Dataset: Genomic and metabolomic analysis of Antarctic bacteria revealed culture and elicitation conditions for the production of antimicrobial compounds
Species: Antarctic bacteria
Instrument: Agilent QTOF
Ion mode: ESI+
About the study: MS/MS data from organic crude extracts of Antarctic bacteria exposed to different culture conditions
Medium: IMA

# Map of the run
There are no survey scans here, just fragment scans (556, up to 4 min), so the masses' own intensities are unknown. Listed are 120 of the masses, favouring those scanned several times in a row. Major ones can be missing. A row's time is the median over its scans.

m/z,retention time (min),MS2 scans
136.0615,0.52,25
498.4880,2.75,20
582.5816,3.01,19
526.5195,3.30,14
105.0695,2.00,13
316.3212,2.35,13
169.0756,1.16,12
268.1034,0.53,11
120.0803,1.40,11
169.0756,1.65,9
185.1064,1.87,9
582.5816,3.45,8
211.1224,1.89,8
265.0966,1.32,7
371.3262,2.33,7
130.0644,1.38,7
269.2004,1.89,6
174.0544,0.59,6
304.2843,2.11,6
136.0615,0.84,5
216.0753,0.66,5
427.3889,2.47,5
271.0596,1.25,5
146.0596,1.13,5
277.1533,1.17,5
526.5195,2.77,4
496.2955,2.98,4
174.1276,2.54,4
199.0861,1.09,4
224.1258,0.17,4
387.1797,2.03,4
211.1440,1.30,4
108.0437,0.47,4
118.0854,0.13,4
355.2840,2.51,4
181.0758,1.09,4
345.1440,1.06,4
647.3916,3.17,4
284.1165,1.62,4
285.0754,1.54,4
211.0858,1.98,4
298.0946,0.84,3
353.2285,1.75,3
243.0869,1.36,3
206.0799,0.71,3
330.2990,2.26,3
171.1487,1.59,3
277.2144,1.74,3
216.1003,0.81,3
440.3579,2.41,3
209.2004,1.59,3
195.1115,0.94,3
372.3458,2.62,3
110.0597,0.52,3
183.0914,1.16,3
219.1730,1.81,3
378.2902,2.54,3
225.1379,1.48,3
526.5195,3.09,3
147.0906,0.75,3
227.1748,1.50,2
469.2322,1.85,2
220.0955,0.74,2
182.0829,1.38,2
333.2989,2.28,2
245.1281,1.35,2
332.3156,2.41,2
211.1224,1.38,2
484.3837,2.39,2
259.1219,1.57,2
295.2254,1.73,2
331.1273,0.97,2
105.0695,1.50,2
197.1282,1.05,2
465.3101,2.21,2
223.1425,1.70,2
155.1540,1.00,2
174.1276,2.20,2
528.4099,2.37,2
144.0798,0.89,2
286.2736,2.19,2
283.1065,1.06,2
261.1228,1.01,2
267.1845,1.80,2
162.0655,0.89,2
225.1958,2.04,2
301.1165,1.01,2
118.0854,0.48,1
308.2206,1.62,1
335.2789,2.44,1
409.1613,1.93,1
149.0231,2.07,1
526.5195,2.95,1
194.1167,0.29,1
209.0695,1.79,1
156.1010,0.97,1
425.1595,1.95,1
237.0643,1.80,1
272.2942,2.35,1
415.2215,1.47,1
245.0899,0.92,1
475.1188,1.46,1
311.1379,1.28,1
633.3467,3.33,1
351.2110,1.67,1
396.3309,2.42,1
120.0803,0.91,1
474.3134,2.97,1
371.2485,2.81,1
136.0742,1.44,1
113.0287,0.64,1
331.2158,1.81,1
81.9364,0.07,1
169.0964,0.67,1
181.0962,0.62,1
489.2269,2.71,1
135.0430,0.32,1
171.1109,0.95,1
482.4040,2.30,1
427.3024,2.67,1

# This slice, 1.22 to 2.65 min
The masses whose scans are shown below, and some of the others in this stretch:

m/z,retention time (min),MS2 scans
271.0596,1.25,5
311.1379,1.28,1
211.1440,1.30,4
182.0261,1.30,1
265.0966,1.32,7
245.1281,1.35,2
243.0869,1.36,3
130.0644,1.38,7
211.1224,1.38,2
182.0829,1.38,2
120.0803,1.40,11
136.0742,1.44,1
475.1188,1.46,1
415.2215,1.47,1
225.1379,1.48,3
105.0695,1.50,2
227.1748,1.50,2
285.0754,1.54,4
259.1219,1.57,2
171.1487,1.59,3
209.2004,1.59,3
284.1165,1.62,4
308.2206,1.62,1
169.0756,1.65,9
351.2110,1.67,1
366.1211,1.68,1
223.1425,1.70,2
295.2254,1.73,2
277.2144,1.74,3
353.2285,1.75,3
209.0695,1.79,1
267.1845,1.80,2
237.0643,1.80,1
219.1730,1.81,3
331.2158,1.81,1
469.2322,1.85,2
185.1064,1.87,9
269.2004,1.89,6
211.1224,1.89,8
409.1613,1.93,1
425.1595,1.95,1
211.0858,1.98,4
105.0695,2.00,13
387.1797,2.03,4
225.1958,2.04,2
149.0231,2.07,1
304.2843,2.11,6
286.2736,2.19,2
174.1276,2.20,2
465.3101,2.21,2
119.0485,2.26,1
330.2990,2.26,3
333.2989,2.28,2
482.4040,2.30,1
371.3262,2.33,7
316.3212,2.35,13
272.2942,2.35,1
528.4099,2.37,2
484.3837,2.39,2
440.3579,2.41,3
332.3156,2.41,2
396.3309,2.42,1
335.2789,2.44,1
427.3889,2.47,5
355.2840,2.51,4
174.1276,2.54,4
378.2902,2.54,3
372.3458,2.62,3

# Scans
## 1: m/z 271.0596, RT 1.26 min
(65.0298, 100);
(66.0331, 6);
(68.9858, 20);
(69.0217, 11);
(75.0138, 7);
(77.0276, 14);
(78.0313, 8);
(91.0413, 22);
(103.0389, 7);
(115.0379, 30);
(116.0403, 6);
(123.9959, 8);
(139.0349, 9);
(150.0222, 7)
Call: Ion formula C15H11O5+; adduct and structure open. A better scan would help confirm this. Some main peaks are unassigned, so the spectrum may be mixed.

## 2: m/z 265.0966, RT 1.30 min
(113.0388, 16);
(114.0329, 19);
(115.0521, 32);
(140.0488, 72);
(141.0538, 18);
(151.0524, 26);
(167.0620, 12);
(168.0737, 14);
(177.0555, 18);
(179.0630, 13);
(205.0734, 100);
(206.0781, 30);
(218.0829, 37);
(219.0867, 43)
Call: C16H13N2O2+; most likely C16H12N2O2 as [M+H]+. No structure assigned.
Ranked candidates for C16H12N2O2 [M+H]+: Perlolyrine, OCc1ccc(-c2nccc3c2[nH]c2ccccc23)o1, p=0.21 | 2-(1H-indolizino[8,7-b]indol-2-yl)acetic acid, O=C(O)CC1=Cn2ccc3c4ccccc4nc-3c2C1, p=0.07 | [2-(9H-pyrido[3,4-b]indol-1-yl)furan-3-yl]methanol, OCc1ccoc1-c1nccc2c1[nH]c1ccccc12, p=0.03 | none of these, p=0.69
Peak assignments: 113.0388 = C9H5+ | 140.0488 = C10H6N+ | 151.0524 = C12H7+ | 205.0734 = C14H9N2+ (loss of C2H4O2)

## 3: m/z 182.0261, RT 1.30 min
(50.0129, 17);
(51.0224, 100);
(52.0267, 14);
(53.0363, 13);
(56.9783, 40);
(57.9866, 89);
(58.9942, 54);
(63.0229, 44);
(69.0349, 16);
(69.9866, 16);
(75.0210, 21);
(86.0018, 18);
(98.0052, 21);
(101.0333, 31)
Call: C8H8NO2S+; most likely C8H7NO2S as [M+H]+. No structure assigned.
Peak assignments: 51.0224 = C4H3+ | 56.9783 = C2HS+ | 58.9942 = C2H3S+ | 63.0229 = C5H3+ | 69.0349 = C4H5O+ | 98.0052 = C4H4NS+ (loss of C4H4O2)

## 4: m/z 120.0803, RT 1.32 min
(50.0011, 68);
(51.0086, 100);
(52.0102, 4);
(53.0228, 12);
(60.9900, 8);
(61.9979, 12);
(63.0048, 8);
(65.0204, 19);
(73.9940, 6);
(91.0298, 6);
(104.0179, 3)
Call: Ion formula C8H10N+; adduct and structure open.
Peak assignments: 50.0011 = C3N+ (loss of C5H10)

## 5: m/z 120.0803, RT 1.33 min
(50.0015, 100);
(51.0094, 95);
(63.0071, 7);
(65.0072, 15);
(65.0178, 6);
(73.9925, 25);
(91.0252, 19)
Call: Ion formula C8H10N+; adduct and structure open.
Peak assignments: 50.0015 = C3N+ (loss of C5H10)

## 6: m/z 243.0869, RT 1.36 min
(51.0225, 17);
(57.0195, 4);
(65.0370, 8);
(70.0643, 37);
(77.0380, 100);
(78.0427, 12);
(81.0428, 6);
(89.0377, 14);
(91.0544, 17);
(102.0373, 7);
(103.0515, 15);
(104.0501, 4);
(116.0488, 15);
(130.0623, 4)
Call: C12H10N4O2, [M+H]+: lumichrome or an isomer (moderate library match). Cc1cc2nc3[nH]c(=O)[nH]c(=O)c3nc2cc1C. Belongs to Organoheterocyclic compounds > Pteridines and derivatives.
Peak assignments: 51.0225 = C4H3+ | 65.0370 = C5H5+ | 77.0380 = C6H5+ | 89.0377 = C7H5+ | 91.0544 = C7H7+ | 104.0501 = C7H6N+ | 116.0488 = C8H6N+

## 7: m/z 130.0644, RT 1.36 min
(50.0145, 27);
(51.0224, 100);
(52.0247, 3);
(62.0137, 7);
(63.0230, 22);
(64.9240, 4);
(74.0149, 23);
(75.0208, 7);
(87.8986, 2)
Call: [M+H]+ of Quinoline (C9H7N); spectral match. c1ccc2ncccc2c1.
Peak assignments: 51.0224 = C4H3+ (loss of C5H5N) | 63.0230 = C5H3+ (loss of C4H5N)

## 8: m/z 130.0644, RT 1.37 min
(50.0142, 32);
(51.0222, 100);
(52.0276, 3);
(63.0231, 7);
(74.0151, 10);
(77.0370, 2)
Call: Neutral formula C9H7N ([M+H]+); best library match Quinoline, SMILES c1ccc2ncccc2c1.
Peak assignments: 51.0222 = C4H3+ (loss of C5H5N) | 63.0231 = C5H3+ (loss of C4H5N) | 77.0370 = C6H5+ phenyl

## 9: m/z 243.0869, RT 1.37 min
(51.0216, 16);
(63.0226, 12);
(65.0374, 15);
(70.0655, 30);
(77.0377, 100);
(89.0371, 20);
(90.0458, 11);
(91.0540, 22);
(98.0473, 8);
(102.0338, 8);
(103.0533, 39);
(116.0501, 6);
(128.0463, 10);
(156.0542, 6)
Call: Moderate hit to lumichrome, c12nc3cc(C)c(C)cc3nc1[nH]c(=O)[nH]c2=O; C12H10N4O2 as [M+H]+. The formula is firmer than the structure. Belongs to Organoheterocyclic compounds / Pteridines and derivatives.
Peak assignments: 51.0216 = C4H3+ | 63.0226 = C5H3+ | 65.0374 = C5H5+ | 77.0377 = C6H5+ | 89.0371 = C7H5+ | 91.0540 = C7H7+ | 102.0338 = C7H4N+ | 103.0533 = C8H7+ | 116.0501 = C8H6N+ | 128.0463 = C4H6N3O2+ | 156.0542 = C9H6N3+ (loss of C3H5NO2)

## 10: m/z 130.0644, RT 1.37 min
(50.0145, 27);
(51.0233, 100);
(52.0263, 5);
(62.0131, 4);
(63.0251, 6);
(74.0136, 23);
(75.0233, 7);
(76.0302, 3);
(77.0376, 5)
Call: Neutral formula C9H7N ([M+H]+); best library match Quinoline, SMILES c1ccc2ncccc2c1.
Peak assignments: 51.0233 = C4H3+ (loss of C5H5N) | 77.0376 = C6H5+ phenyl

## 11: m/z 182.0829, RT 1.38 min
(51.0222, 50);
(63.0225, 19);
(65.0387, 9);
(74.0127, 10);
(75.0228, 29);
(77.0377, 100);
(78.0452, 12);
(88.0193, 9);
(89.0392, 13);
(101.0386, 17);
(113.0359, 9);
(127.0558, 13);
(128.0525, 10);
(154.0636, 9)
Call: Small ions: 89.0392 C7H5+, 65.0387 C5H5+. Ranked ion formulas (unconfirmed): C6H16NO3S+, score 0.14. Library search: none.

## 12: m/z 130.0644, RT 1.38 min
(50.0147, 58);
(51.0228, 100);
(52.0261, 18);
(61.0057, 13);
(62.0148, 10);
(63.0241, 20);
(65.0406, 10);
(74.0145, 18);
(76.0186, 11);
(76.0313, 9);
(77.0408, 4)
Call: Quinoline, C9H7N, [M+H]+, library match (level 2). SMILES c1ccc2ncccc2c1.
Peak assignments: 51.0228 = C4H3+ (loss of C5H5N) | 63.0241 = C5H3+ (loss of C4H5N)

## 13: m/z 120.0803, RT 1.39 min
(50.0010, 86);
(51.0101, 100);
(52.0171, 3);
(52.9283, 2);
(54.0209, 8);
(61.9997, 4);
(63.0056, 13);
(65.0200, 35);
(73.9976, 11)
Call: Ion formula C8H10N+; adduct and structure open.
Peak assignments: 50.0010 = C3N+ (loss of C5H10)

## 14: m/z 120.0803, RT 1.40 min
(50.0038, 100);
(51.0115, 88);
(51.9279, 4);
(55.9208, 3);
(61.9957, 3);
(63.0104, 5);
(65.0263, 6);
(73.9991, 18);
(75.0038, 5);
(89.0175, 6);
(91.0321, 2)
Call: Ion formula C8H10N+; adduct and structure open.
Peak assignments: 50.0038 = C3N+ (loss of C5H10)

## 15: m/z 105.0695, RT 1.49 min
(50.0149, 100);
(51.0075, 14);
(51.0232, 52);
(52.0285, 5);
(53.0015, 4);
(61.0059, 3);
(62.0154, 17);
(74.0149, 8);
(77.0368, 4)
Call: Ion formula C8H9+; adduct and structure open.
Peak assignments: 51.0232 = C4H3+ (loss of C4H6)

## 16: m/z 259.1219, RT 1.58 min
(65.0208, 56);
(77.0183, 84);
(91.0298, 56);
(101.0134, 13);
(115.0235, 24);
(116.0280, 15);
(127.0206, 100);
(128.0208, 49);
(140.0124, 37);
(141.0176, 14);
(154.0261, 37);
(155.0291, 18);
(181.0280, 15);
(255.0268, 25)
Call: Ion formula C18H15N2+; adduct and structure open. A better scan would help confirm this. Some main peaks are unassigned, so the spectrum may be mixed.

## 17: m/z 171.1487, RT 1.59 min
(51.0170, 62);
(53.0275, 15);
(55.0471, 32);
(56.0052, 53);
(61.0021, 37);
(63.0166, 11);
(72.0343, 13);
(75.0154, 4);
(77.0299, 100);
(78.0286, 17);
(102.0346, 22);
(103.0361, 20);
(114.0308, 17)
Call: Ion formula probably C9H19N2O+. A better scan would help confirm this. Some main peaks are unassigned, so the spectrum may be mixed.

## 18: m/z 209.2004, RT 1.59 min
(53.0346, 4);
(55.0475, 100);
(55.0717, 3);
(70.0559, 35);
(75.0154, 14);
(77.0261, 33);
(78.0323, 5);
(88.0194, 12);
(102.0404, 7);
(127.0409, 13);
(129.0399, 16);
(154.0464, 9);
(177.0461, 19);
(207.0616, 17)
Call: Ion formula probably C13H25N2+. A better scan would help confirm this. Some main peaks are unassigned, so the spectrum may be mixed.

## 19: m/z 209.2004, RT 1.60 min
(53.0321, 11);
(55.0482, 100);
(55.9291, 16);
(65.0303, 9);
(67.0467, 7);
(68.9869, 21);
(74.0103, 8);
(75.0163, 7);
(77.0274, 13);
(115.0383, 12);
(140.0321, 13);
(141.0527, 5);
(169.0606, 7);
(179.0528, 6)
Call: Ion formula probably C13H25N2+. A better scan would help confirm this. Some main peaks are unassigned, so the spectrum may be mixed.

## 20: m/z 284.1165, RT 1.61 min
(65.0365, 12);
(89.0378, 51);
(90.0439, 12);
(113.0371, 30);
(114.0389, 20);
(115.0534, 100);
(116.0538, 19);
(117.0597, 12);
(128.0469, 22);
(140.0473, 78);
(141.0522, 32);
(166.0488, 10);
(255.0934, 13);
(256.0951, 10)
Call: No confident formula. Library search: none.

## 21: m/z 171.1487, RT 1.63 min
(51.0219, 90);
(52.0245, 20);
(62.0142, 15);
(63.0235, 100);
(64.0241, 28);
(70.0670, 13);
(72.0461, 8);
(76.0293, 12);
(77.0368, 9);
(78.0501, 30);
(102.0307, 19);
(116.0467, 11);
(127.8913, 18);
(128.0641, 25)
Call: C9H19N2O+; most likely C9H18N2O as [M+H]+. No structure assigned. A better scan would help confirm this.
Peak assignments: 51.0219 = C4H3+ | 63.0235 = C5H3+ | 77.0368 = C6H5+

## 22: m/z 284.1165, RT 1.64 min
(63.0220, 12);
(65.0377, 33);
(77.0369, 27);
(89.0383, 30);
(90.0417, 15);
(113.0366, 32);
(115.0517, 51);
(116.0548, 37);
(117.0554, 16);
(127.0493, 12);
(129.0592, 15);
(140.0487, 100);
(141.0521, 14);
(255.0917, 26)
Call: No confident formula. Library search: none.

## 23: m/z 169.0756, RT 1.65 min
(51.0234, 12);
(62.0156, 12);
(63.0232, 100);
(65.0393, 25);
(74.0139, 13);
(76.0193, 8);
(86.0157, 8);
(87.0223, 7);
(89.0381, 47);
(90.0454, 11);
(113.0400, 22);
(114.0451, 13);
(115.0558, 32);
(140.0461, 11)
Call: [M+H]+ of C11H8N2; best candidate, uncertain: Norharman, c1ccc2c(c1)[nH]c1cnccc12.
Ranked candidates for C11H8N2 [M+H]+: Norharman, c1ccc2c(c1)[nH]c1cnccc12, p=0.52 | C1=Cc2c[nH]c3cccc(c23)C=N1, p=0.04 | none of these, p=0.44
Peak assignments: 51.0234 = C4H3+ | 63.0232 = C5H3+ | 65.0393 = C5H5+ | 89.0381 = C7H5+ (loss of C4H4N2)

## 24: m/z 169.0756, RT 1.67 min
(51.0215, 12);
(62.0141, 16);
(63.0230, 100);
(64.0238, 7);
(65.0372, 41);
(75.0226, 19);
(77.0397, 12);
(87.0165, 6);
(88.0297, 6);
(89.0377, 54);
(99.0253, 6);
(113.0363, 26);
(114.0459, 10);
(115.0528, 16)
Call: [M+H]+ of C11H8N2; best candidate, uncertain: Norharman, c1ccc2c(c1)[nH]c1cnccc12.
Ranked candidates for C11H8N2 [M+H]+: Norharman, c1ccc2c(c1)[nH]c1cnccc12, p=0.53 | C1=Cc2c[nH]c3cccc(c23)C=N1, p=0.04 | none of these, p=0.43
Peak assignments: 51.0215 = C4H3+ | 63.0230 = C5H3+ | 65.0372 = C5H5+ | 77.0397 = C6H5+ (loss of C5H4N2) | 89.0377 = C7H5+ (loss of C4H4N2) | 115.0528 = C9H7+ (loss of C2H2N2)

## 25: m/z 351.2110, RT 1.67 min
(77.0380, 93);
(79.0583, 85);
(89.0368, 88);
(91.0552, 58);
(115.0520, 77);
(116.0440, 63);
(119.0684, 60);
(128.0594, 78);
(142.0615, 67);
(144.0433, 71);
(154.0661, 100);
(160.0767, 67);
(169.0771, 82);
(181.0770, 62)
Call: Small ions: 119.0684 C5H11O3+. No confident formula. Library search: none.

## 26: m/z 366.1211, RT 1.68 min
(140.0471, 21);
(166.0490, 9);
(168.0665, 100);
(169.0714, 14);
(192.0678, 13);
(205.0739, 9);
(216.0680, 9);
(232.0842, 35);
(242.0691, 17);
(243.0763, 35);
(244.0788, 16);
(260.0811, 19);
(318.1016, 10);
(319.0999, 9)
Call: No confident formula. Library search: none.

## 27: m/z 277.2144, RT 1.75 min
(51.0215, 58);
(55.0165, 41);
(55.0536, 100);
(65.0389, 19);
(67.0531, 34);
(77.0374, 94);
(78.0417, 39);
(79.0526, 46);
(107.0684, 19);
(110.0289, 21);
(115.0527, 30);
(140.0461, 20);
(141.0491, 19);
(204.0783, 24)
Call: Ion formula C18H29O2+; adduct and structure open.
Peak assignments: 51.0215 = C4H3+ | 55.0165 = C3H3O+ | 55.0536 = C4H7+ | 65.0389 = C5H5+ | 67.0531 = C5H7+ | 77.0374 = C6H5+ | 79.0526 = C6H7+ | 115.0527 = C9H7+

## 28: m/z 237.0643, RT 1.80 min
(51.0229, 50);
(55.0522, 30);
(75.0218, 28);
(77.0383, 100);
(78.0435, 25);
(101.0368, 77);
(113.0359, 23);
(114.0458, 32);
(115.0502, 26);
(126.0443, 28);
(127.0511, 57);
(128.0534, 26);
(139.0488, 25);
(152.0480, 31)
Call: Ranked ion formulas (unconfirmed): C14H9N2O2+, score 0.66. If C14H9N2O2+: fragments: 152.0480 C11H6N+, 101.0368 C8H5+, 77.0383 C6H5+, 51.0229 C4H3+. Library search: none.

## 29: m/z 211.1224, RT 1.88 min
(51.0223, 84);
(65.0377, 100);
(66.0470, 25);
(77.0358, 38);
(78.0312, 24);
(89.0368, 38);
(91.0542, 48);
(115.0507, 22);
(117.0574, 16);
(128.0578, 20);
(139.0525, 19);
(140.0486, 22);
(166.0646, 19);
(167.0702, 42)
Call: C14H15N2+; most likely C14H14N2 as [M+H]+. No structure assigned.
Ranked candidates for C14H14N2 [M+H]+: N,N-diphenylaziridin-1-amine, c1ccc(N(c2ccccc2)N2CC2)cc1, p=0.07 | 2-ethenyl-1,1-diphenylhydrazine, C=CNN(c1ccccc1)c1ccccc1, p=0.05 | none of these, p=0.88
Peak assignments: 51.0223 = C4H3+ | 65.0377 = C5H5+ | 89.0368 = C7H5+ | 91.0542 = C7H7+ | 139.0525 = C11H7+ (loss of C3H8N2) | 140.0486 = C10H6N+ (loss of C4H9N) | 166.0646 = C12H8N+ (loss of C2H7N)

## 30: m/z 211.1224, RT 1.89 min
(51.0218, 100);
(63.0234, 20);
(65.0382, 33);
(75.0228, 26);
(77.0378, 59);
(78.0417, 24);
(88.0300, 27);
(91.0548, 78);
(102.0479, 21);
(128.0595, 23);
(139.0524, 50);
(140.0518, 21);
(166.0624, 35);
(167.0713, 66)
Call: C14H15N2+; most likely C14H14N2 as [M+H]+. No structure assigned.
Ranked candidates for C14H14N2 [M+H]+: N,N-diphenylaziridin-1-amine, c1ccc(N(c2ccccc2)N2CC2)cc1, p=0.07 | 2-ethenyl-1,1-diphenylhydrazine, C=CNN(c1ccccc1)c1ccccc1, p=0.05 | none of these, p=0.88
Peak assignments: 51.0218 = C4H3+ | 63.0234 = C5H3+ | 65.0382 = C5H5+ | 77.0378 = C6H5+ | 91.0548 = C7H7+ | 139.0524 = C11H7+ (loss of C3H8N2)

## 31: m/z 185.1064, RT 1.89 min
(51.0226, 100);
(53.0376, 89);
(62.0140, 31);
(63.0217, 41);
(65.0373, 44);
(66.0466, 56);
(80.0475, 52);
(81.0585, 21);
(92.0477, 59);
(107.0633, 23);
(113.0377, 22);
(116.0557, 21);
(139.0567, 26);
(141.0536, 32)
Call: C12H13N2+; most likely C12H12N2 as [M+H]+. No structure assigned. A better scan would help confirm this.
Peak assignments: 51.0226 = C4H3+ | 53.0376 = C4H5+ | 63.0217 = C5H3+ | 65.0373 = C5H5+ | 92.0477 = C6H6N+ (loss of C6H7N) | 113.0377 = C9H5+ (loss of C3H8N2)

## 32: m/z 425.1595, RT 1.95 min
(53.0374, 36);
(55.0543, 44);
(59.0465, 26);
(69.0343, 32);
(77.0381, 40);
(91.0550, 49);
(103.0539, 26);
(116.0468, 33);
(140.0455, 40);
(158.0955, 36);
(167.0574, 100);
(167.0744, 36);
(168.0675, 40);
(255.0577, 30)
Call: Small ions: 55.0543 C4H7+. No confident formula. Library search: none.

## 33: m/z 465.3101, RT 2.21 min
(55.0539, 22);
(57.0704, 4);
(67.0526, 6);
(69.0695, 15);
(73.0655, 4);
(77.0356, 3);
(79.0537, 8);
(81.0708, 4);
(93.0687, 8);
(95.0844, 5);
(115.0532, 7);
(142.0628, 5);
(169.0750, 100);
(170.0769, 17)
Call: Small ions: 69.0695 C5H9+, 55.0539 C4H7+. No confident formula. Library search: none.

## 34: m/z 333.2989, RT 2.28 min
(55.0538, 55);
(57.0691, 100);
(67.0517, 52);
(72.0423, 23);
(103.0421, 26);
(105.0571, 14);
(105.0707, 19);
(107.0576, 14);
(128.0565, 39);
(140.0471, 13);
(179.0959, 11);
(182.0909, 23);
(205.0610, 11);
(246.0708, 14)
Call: Small ions: 57.0691 C4H9+, 55.0538 C4H7+. No confident formula. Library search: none.

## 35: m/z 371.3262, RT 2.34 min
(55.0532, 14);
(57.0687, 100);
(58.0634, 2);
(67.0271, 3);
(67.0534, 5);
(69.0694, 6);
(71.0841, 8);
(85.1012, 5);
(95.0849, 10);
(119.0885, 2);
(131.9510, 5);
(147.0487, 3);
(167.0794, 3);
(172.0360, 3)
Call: Ion formula C21H43N2O3+; adduct and structure open.
Peak assignments: 55.0532 = C4H7+ | 57.0687 = C4H9+ | 67.0534 = C5H7+ | 69.0694 = C5H9+ | 71.0841 = C5H11+ | 85.1012 = C6H13+ | 95.0849 = C7H11+

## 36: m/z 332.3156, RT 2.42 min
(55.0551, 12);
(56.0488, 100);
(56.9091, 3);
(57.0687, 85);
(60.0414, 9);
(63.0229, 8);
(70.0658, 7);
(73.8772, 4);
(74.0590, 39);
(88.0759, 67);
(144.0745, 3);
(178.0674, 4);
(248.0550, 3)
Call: Ion formula C19H42NO3+; adduct and structure open. Likely class: Organonitrogen compounds.
Ranked candidates for C19H41NO3 [M+H]+: CCCCCCCCCCCCCCC[N+]([O-])(CCO)CCO (in silico), p=0.13 | 2-[3-dodecoxypropyl(2-hydroxyethyl)amino]ethanol, CCCCCCCCCCCCOCCCN(CCO)CCO, p=0.04 | CCCCCCCCCCCCCCOCN(CCO)CCO (in silico), p=0.03 | none of these, p=0.80
Peak assignments: 55.0551 = C4H7+ | 56.0488 = C3H6N+ | 57.0687 = C4H9+ | 63.0229 = C5H3+ | 70.0658 = C4H8N+ | 74.0590 = C3H8NO+ | 88.0759 = C4H10NO+

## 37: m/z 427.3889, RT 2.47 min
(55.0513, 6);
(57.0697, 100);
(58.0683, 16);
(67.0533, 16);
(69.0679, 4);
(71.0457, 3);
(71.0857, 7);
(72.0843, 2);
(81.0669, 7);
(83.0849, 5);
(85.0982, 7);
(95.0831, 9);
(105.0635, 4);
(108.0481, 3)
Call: Small ions: 83.0849 C6H11+, 71.0857 C5H11+, 57.0697 C4H9+. Ranked ion formulas (unconfirmed): C30H51O+, score 0.19; C25H51N2O3+, score 0.18. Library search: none.

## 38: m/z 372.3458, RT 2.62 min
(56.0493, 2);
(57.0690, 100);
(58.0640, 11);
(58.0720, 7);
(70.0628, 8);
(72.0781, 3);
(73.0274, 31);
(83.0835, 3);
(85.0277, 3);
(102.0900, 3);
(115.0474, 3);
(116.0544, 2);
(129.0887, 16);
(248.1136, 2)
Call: Ion formula C22H46NO3+; adduct and structure open.
Peak assignments: 57.0690 = C4H9+ | 58.0640 = C3H8N+ | 73.0274 = C3H5O2+

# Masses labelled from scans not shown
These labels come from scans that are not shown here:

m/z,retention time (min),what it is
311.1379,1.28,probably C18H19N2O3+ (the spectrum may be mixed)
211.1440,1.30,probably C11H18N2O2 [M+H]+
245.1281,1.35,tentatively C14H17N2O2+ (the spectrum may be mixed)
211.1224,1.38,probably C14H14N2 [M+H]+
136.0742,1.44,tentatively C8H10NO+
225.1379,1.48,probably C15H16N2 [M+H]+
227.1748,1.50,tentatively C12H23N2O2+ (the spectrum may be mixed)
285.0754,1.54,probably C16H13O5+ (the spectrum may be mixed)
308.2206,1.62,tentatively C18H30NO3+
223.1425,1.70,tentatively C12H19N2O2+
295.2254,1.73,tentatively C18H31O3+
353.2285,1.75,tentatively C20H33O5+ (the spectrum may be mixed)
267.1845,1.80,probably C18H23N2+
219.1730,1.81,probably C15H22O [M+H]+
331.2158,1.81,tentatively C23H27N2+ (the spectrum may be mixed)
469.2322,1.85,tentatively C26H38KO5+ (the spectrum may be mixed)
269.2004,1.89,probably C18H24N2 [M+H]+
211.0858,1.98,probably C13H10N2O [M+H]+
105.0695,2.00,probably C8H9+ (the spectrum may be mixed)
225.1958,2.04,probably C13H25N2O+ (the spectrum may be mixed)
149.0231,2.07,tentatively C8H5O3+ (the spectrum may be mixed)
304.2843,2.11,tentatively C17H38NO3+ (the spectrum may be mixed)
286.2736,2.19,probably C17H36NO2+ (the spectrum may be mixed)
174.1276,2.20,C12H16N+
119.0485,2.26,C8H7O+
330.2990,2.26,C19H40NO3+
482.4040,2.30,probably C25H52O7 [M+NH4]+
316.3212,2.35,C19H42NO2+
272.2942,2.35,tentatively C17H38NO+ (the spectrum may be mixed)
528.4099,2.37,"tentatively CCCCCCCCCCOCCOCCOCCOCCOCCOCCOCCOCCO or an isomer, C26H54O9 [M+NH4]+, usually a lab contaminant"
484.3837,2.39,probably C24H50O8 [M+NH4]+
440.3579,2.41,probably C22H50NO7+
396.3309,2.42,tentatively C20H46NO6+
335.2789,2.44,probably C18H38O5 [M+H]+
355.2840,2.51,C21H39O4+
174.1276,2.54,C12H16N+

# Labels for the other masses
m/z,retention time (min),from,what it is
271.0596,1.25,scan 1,probably C15H11O5+ (the spectrum may be mixed)
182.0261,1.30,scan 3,probably C8H7NO2S [M+H]+
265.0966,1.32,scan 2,probably C16H12N2O2 [M+H]+
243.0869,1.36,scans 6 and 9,"tentatively lumichrome or an isomer, C12H10N4O2 [M+H]+"
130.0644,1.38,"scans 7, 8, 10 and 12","putatively Quinoline, C9H7N [M+H]+"
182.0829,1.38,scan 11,unknown
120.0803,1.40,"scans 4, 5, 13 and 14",C8H10N+
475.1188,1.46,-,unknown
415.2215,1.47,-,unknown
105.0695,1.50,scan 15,C8H9+
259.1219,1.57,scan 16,probably C18H15N2+ (the spectrum may be mixed)
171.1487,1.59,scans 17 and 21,probably C9H18N2O [M+H]+
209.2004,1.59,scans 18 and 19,tentatively C13H25N2+ (the spectrum may be mixed)
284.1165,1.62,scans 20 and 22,unknown
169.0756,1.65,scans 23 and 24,"tentatively Norharman, C11H8N2 [M+H]+"
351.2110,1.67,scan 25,unknown
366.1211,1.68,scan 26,unknown
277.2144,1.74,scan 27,C18H29O2+
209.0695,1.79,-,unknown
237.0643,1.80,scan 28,unknown
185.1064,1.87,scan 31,probably C12H12N2 [M+H]+
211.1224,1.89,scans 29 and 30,probably C14H14N2 [M+H]+
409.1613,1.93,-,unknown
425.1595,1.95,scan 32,unknown
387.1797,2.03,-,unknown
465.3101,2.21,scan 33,unknown
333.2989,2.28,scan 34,unknown
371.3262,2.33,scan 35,C21H43N2O3+
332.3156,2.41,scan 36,C19H42NO3+
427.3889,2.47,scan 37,unknown
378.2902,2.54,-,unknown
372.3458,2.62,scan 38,C22H46NO3+